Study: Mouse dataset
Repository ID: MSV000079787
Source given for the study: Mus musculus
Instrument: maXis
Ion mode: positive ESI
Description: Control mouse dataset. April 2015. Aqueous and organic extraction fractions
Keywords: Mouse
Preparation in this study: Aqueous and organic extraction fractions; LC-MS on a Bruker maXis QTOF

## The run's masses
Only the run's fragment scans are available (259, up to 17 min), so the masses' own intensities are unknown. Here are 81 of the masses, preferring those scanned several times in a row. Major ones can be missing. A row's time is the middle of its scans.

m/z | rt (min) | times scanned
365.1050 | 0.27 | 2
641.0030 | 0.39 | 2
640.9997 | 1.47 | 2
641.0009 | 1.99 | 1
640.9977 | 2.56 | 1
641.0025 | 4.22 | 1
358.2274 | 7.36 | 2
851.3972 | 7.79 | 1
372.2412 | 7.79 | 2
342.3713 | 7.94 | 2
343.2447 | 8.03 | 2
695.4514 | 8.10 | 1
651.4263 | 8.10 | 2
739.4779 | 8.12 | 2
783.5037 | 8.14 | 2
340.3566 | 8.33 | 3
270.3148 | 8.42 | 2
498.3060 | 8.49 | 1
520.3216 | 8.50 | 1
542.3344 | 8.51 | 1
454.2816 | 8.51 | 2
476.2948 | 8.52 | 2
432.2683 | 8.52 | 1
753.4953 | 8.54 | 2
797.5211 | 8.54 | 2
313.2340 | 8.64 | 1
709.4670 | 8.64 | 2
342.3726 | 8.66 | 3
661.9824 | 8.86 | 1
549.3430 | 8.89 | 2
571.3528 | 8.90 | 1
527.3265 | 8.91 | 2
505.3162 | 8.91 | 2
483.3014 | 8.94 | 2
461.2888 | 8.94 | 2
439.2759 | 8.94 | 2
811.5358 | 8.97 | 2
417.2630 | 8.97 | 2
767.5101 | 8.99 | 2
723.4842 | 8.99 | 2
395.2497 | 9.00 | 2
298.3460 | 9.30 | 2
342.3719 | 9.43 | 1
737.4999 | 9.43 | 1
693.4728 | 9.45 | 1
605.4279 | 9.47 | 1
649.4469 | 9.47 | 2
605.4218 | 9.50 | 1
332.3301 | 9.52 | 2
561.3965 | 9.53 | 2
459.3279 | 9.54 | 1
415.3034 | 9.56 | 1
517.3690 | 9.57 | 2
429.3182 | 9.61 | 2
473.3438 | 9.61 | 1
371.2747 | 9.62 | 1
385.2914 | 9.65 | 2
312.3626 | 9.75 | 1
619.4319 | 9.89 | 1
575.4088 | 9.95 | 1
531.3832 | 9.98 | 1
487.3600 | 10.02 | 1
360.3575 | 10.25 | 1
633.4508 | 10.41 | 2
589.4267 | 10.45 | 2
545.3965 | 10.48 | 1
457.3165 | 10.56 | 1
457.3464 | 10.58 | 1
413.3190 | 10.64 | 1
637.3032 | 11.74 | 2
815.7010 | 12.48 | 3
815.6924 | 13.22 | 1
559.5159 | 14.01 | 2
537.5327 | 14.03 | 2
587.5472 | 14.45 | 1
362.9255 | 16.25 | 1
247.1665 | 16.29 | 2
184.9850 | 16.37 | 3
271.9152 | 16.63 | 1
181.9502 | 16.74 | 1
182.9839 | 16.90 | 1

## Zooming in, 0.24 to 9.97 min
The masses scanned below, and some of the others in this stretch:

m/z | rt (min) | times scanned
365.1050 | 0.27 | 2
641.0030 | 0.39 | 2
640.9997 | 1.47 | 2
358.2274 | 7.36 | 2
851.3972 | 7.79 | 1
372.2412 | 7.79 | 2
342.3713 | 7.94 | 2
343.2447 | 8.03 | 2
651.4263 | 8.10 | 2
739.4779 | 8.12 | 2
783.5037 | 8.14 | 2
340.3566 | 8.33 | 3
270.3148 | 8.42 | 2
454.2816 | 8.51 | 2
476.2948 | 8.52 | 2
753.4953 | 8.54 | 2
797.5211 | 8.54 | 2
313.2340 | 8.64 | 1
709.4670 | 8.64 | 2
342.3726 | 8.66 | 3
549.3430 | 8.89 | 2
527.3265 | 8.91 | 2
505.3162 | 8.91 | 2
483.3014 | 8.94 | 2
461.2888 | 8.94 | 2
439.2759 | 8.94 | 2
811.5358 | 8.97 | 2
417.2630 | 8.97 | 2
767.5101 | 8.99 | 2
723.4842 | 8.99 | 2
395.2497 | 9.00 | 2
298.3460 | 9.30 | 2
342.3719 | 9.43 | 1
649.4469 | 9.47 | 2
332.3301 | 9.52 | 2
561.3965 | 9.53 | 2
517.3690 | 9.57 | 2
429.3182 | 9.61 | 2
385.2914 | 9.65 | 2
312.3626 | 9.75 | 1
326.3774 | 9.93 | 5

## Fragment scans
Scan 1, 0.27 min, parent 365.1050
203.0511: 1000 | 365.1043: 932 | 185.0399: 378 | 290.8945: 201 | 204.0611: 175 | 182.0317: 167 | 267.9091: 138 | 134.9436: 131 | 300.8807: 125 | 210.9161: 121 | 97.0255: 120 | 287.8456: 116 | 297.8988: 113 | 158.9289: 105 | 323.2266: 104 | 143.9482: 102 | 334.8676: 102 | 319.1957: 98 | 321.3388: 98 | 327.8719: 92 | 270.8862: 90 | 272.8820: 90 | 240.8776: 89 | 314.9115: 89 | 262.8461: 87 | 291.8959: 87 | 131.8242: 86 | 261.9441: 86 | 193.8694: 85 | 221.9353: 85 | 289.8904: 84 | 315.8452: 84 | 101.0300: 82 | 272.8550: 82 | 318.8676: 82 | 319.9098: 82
Best ion formula, uncertain: C12H22NaO11+.

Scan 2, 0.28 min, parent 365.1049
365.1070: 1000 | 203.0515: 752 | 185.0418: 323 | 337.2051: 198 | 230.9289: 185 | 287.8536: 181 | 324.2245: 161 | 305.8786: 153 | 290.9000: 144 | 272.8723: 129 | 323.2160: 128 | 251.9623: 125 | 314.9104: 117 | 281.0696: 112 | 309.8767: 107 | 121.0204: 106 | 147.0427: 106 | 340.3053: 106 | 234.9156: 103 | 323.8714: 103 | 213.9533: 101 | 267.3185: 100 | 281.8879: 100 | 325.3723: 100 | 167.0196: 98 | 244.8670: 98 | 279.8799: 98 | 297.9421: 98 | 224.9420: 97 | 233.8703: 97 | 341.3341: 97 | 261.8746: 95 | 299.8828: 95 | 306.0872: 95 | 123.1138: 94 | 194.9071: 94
Best ion formula, uncertain: C12H22NaO11+. Much of the strong signal is not assigned to this ion.

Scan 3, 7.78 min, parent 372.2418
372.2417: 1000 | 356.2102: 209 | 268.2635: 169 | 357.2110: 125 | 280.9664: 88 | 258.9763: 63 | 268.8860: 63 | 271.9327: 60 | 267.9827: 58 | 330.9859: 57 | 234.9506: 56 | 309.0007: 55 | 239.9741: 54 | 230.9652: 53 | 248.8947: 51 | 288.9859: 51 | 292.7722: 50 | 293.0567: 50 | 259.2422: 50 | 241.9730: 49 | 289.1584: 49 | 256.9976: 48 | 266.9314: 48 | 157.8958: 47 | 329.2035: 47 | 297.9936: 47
Best ion formula, uncertain: C25H30N3+.

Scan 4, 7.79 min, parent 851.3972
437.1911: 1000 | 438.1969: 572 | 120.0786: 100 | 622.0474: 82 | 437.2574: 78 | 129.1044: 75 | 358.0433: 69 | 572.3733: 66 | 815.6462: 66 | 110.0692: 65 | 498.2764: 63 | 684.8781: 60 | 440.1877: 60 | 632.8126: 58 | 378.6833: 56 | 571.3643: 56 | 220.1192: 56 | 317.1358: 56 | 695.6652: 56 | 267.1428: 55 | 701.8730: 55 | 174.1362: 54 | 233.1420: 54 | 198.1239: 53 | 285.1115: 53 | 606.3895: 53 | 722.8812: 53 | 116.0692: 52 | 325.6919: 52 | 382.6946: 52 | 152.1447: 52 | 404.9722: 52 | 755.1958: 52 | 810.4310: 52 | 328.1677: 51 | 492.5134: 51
Best ion formula, uncertain: C48H60NaO12+. Another ion of the same compound would help confirm this. (p = 0.70).
Annotated peaks:
- 285.1115 = C17H17O4+
- 267.1428 = C11H23O7+

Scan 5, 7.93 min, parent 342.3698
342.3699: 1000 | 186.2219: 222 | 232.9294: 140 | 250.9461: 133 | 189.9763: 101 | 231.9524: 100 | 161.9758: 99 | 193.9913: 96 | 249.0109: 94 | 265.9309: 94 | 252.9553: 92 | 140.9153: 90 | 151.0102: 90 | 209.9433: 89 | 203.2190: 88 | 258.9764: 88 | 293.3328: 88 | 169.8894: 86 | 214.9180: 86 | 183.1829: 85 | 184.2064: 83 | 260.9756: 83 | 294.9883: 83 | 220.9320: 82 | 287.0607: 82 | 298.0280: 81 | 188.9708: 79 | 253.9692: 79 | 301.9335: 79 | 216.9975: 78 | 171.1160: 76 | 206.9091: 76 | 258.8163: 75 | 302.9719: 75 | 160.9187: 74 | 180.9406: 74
Best ion formula, uncertain: C22H48NO+. A better scan would help confirm this.

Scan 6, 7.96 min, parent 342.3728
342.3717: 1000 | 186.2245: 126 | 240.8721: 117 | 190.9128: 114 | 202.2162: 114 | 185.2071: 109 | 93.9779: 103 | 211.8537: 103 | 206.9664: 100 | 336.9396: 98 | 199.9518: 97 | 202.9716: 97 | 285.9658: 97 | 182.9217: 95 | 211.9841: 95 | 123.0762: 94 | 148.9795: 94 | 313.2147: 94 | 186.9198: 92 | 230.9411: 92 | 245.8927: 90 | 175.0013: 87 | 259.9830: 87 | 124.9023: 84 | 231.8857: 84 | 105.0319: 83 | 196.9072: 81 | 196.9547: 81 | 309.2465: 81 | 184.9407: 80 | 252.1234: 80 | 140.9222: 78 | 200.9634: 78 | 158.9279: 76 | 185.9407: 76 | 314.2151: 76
Best ion formula, uncertain: C22H48NO+. A better scan would help confirm this.

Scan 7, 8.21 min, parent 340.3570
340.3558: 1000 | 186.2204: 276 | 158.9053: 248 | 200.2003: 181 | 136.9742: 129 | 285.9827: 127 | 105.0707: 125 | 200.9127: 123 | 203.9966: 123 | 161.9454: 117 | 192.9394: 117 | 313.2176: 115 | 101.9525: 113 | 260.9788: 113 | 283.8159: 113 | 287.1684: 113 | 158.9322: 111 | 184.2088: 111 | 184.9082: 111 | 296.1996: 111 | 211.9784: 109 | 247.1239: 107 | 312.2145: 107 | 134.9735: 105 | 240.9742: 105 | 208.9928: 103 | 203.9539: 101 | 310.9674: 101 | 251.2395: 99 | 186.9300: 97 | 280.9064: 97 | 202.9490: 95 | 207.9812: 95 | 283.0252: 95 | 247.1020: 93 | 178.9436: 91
Best ion formula, uncertain: C22H46NO+. Much of the strong signal is not assigned to this ion.

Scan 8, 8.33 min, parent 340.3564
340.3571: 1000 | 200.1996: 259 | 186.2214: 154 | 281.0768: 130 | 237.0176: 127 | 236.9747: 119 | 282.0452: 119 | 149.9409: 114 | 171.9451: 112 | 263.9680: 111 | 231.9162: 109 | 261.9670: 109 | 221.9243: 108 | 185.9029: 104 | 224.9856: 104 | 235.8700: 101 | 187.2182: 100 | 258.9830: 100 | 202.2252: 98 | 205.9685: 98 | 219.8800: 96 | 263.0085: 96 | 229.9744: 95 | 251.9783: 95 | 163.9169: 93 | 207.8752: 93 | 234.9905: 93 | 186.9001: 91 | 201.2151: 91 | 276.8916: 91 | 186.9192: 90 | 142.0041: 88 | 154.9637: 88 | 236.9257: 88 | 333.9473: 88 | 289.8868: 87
Best ion formula, uncertain: C22H46NO+. Much of the strong signal is not assigned to this ion.

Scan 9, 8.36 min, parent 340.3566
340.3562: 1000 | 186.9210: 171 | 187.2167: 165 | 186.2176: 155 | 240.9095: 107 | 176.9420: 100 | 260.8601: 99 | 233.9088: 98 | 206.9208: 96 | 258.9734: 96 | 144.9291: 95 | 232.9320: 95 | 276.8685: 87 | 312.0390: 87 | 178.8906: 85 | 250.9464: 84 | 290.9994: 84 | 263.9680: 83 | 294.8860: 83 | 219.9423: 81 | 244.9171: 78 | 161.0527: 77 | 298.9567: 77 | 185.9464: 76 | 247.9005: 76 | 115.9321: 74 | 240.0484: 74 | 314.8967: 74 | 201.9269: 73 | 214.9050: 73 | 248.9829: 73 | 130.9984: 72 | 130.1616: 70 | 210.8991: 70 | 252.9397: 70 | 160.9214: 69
Best ion formula, uncertain: C22H46NO+. A better scan would help confirm this.

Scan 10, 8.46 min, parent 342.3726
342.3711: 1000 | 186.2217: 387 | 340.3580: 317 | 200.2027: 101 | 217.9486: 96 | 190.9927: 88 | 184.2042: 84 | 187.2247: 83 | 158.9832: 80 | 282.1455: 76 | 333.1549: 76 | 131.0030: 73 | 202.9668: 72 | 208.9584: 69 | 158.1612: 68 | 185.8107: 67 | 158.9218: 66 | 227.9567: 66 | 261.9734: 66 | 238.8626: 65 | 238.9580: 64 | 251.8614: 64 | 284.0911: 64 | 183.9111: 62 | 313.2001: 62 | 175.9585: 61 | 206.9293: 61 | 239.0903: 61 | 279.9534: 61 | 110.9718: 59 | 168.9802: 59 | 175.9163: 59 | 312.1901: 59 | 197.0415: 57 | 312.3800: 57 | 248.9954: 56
Best ion formula, uncertain: C22H48NO+.

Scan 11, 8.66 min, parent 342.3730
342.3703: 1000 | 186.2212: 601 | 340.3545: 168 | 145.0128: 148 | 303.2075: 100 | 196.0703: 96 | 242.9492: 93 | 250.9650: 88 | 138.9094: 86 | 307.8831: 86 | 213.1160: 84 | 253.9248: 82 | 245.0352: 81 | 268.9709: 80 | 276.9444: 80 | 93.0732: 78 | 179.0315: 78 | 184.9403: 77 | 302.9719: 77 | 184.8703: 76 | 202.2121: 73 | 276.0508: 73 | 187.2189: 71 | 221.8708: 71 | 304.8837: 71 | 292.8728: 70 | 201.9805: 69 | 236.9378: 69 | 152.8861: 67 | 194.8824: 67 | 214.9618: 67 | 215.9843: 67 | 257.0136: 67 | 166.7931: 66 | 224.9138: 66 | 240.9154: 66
Best ion formula, uncertain: C22H48NO+.

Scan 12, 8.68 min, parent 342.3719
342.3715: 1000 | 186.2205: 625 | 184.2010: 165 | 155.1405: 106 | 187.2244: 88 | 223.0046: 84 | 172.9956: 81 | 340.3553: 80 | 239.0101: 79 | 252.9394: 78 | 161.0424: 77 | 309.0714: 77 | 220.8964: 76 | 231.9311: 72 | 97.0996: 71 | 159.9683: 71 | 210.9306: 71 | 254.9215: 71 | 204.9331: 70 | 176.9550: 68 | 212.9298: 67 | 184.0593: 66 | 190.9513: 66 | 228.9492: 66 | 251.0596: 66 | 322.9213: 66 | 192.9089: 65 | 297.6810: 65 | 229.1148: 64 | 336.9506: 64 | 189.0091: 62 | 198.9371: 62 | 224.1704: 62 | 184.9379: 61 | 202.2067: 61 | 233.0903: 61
Best ion formula, uncertain: C22H48NO+.

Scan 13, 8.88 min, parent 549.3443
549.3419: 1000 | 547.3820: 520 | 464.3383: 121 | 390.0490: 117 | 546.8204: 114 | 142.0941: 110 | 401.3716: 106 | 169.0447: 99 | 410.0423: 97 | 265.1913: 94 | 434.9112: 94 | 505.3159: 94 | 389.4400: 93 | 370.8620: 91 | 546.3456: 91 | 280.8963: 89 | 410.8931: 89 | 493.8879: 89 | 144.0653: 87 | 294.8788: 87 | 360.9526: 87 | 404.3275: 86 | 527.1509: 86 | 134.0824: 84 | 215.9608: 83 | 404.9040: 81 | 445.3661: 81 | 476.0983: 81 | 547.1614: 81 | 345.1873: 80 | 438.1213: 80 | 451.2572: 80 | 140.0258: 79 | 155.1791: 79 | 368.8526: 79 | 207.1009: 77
No confident formula. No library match.

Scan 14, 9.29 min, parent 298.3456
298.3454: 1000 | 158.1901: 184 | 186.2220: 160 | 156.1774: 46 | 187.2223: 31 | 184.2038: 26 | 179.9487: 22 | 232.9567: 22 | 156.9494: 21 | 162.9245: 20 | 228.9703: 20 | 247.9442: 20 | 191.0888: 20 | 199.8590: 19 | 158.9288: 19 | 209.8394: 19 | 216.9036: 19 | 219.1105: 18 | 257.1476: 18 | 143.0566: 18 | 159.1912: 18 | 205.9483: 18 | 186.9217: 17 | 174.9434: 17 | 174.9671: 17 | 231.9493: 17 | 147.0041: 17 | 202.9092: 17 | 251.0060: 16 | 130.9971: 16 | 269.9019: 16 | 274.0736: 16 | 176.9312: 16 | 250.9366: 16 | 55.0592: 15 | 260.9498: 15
Ion formula C20H44N+; adduct and structure open.

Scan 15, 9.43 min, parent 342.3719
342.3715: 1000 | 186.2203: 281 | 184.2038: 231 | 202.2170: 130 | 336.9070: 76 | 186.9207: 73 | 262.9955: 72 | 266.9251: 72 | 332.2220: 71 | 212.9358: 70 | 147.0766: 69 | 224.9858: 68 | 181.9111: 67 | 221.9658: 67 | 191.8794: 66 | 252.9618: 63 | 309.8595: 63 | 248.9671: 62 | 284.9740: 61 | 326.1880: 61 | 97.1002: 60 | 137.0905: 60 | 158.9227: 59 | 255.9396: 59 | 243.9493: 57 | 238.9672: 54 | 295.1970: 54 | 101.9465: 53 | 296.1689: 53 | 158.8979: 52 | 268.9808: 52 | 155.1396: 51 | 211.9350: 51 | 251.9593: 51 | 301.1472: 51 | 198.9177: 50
Best ion formula, uncertain: C22H48NO+.

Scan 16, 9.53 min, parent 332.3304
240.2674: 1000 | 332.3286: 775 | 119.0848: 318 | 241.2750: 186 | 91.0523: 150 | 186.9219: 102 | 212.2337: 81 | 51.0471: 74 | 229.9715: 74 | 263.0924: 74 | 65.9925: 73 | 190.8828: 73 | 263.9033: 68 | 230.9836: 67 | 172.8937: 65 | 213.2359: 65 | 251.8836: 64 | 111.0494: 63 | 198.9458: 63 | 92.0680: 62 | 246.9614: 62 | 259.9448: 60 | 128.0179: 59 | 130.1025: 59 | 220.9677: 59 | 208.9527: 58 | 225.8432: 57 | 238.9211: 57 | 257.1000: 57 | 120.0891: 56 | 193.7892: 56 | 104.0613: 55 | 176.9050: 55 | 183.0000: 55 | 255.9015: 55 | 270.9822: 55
[M]+ of C23H42N; a weak lead is Benzyl-dimethyl-tetradecylammonium, CCCCCCCCCCCCCC[N+](C)(C)Cc1ccccc1 or something close to it. (p = 0.56).
Annotated peaks:
- 332.3286 = precursor
- 240.2674 = C16H34N+
- 119.0848 = C9H11+

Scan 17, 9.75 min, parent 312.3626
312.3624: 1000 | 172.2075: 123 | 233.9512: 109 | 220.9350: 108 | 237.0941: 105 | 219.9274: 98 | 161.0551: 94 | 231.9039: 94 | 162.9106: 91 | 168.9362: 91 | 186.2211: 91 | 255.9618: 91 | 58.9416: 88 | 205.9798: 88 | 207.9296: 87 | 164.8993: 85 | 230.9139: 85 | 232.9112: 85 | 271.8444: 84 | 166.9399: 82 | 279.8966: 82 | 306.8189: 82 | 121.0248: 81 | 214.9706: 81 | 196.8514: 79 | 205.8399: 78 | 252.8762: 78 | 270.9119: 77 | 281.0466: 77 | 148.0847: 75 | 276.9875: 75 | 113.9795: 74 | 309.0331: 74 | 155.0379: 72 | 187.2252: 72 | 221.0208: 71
Best ion formula, uncertain: C21H46N+. A better scan would help confirm this.

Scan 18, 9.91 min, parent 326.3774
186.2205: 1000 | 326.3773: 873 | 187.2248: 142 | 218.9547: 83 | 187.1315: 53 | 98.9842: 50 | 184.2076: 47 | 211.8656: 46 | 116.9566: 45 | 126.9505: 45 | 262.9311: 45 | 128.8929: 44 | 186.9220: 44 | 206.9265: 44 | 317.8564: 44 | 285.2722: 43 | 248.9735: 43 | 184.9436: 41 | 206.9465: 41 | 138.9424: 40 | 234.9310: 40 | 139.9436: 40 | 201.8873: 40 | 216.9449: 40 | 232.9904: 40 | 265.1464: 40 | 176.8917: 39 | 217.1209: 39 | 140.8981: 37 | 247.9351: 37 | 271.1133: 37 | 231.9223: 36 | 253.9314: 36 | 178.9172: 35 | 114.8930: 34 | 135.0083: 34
[M]+ of C22H48N; a weak lead is Didecyl-dimethylammonium, CCCCCCCCCC[N+](C)(C)CCCCCCCCCC or something close to it. (p = 0.62).
Annotated peaks:
- 326.3773 = precursor
- 186.2205 = C12H28N+

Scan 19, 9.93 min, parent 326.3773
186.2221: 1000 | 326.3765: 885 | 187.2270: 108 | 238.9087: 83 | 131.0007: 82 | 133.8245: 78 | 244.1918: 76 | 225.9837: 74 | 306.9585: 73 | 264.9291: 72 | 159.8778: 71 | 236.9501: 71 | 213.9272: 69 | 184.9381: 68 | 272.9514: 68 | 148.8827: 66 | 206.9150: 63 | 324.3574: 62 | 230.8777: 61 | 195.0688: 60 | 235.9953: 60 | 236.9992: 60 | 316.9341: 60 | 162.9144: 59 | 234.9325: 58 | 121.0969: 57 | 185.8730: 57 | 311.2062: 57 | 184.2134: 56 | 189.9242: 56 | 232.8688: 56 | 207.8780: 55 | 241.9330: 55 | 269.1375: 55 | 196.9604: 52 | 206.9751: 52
[M]+ of C22H48N; a weak lead is Didecyl-dimethylammonium, CCCCCCCCCC[N+](C)(C)CCCCCCCCCC or something close to it. (p = 0.56). Class: Organonitrogen compounds.
Annotated peaks:
- 326.3765 = precursor
- 186.2221 = C12H28N+

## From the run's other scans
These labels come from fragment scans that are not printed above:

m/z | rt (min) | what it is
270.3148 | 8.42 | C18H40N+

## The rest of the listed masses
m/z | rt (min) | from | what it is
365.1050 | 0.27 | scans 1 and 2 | tentatively C12H22NaO11+
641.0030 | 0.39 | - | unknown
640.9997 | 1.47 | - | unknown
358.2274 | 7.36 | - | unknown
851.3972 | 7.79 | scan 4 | tentatively C48H60NaO12+
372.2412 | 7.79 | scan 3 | tentatively C25H30N3+
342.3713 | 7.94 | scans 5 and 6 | tentatively C22H48NO+
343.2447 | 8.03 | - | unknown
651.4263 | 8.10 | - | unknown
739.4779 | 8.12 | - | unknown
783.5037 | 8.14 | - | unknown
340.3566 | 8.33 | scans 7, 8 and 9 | tentatively C22H46NO+ (the spectrum may be mixed)
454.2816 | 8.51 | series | probably an ethoxylated polymer, in a series with steps of C2H4O
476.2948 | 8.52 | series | probably an ethoxylated polymer, in a series with steps of C2H4O
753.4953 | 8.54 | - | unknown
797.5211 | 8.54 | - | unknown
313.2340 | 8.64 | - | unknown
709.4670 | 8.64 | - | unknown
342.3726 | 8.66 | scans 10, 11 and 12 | tentatively C22H48NO+
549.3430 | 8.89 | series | probably an ethoxylated polymer, in a series with steps of C2H4O
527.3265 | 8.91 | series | probably an ethoxylated polymer, in a series with steps of C2H4O
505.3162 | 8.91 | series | probably an ethoxylated polymer, in a series with steps of C2H4O
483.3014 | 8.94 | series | probably an ethoxylated polymer, in a series with steps of C2H4O
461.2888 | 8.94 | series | probably an ethoxylated polymer, in a series with steps of C2H4O
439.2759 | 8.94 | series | probably an ethoxylated polymer, in a series with steps of C2H4O
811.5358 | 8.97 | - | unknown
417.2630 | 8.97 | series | probably an ethoxylated polymer, in a series with steps of C2H4O
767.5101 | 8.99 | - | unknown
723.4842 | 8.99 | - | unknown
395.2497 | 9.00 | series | probably an ethoxylated polymer, in a series with steps of C2H4O
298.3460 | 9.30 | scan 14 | probably C20H44N+
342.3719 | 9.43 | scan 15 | tentatively C22H48NO+
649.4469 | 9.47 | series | probably an ethoxylated polymer, in a series with steps of C2H4O
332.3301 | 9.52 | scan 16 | tentatively Benzyl-dimethyl-tetradecylammonium or an isomer, C23H42N [M]+, usually a lab contaminant
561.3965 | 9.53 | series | probably an ethoxylated polymer, in a series with steps of C2H4O
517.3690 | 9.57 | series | probably an ethoxylated polymer, in a series with steps of C2H4O
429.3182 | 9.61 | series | probably an ethoxylated polymer, in a series with steps of C2H4O
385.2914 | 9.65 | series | probably an ethoxylated polymer, in a series with steps of C2H4O
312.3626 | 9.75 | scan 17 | tentatively C21H46N+
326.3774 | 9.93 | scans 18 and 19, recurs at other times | tentatively Didecyl-dimethylammonium or an isomer, C22H48N [M]+, usually a lab contaminant (perhaps background, or a peak's tail)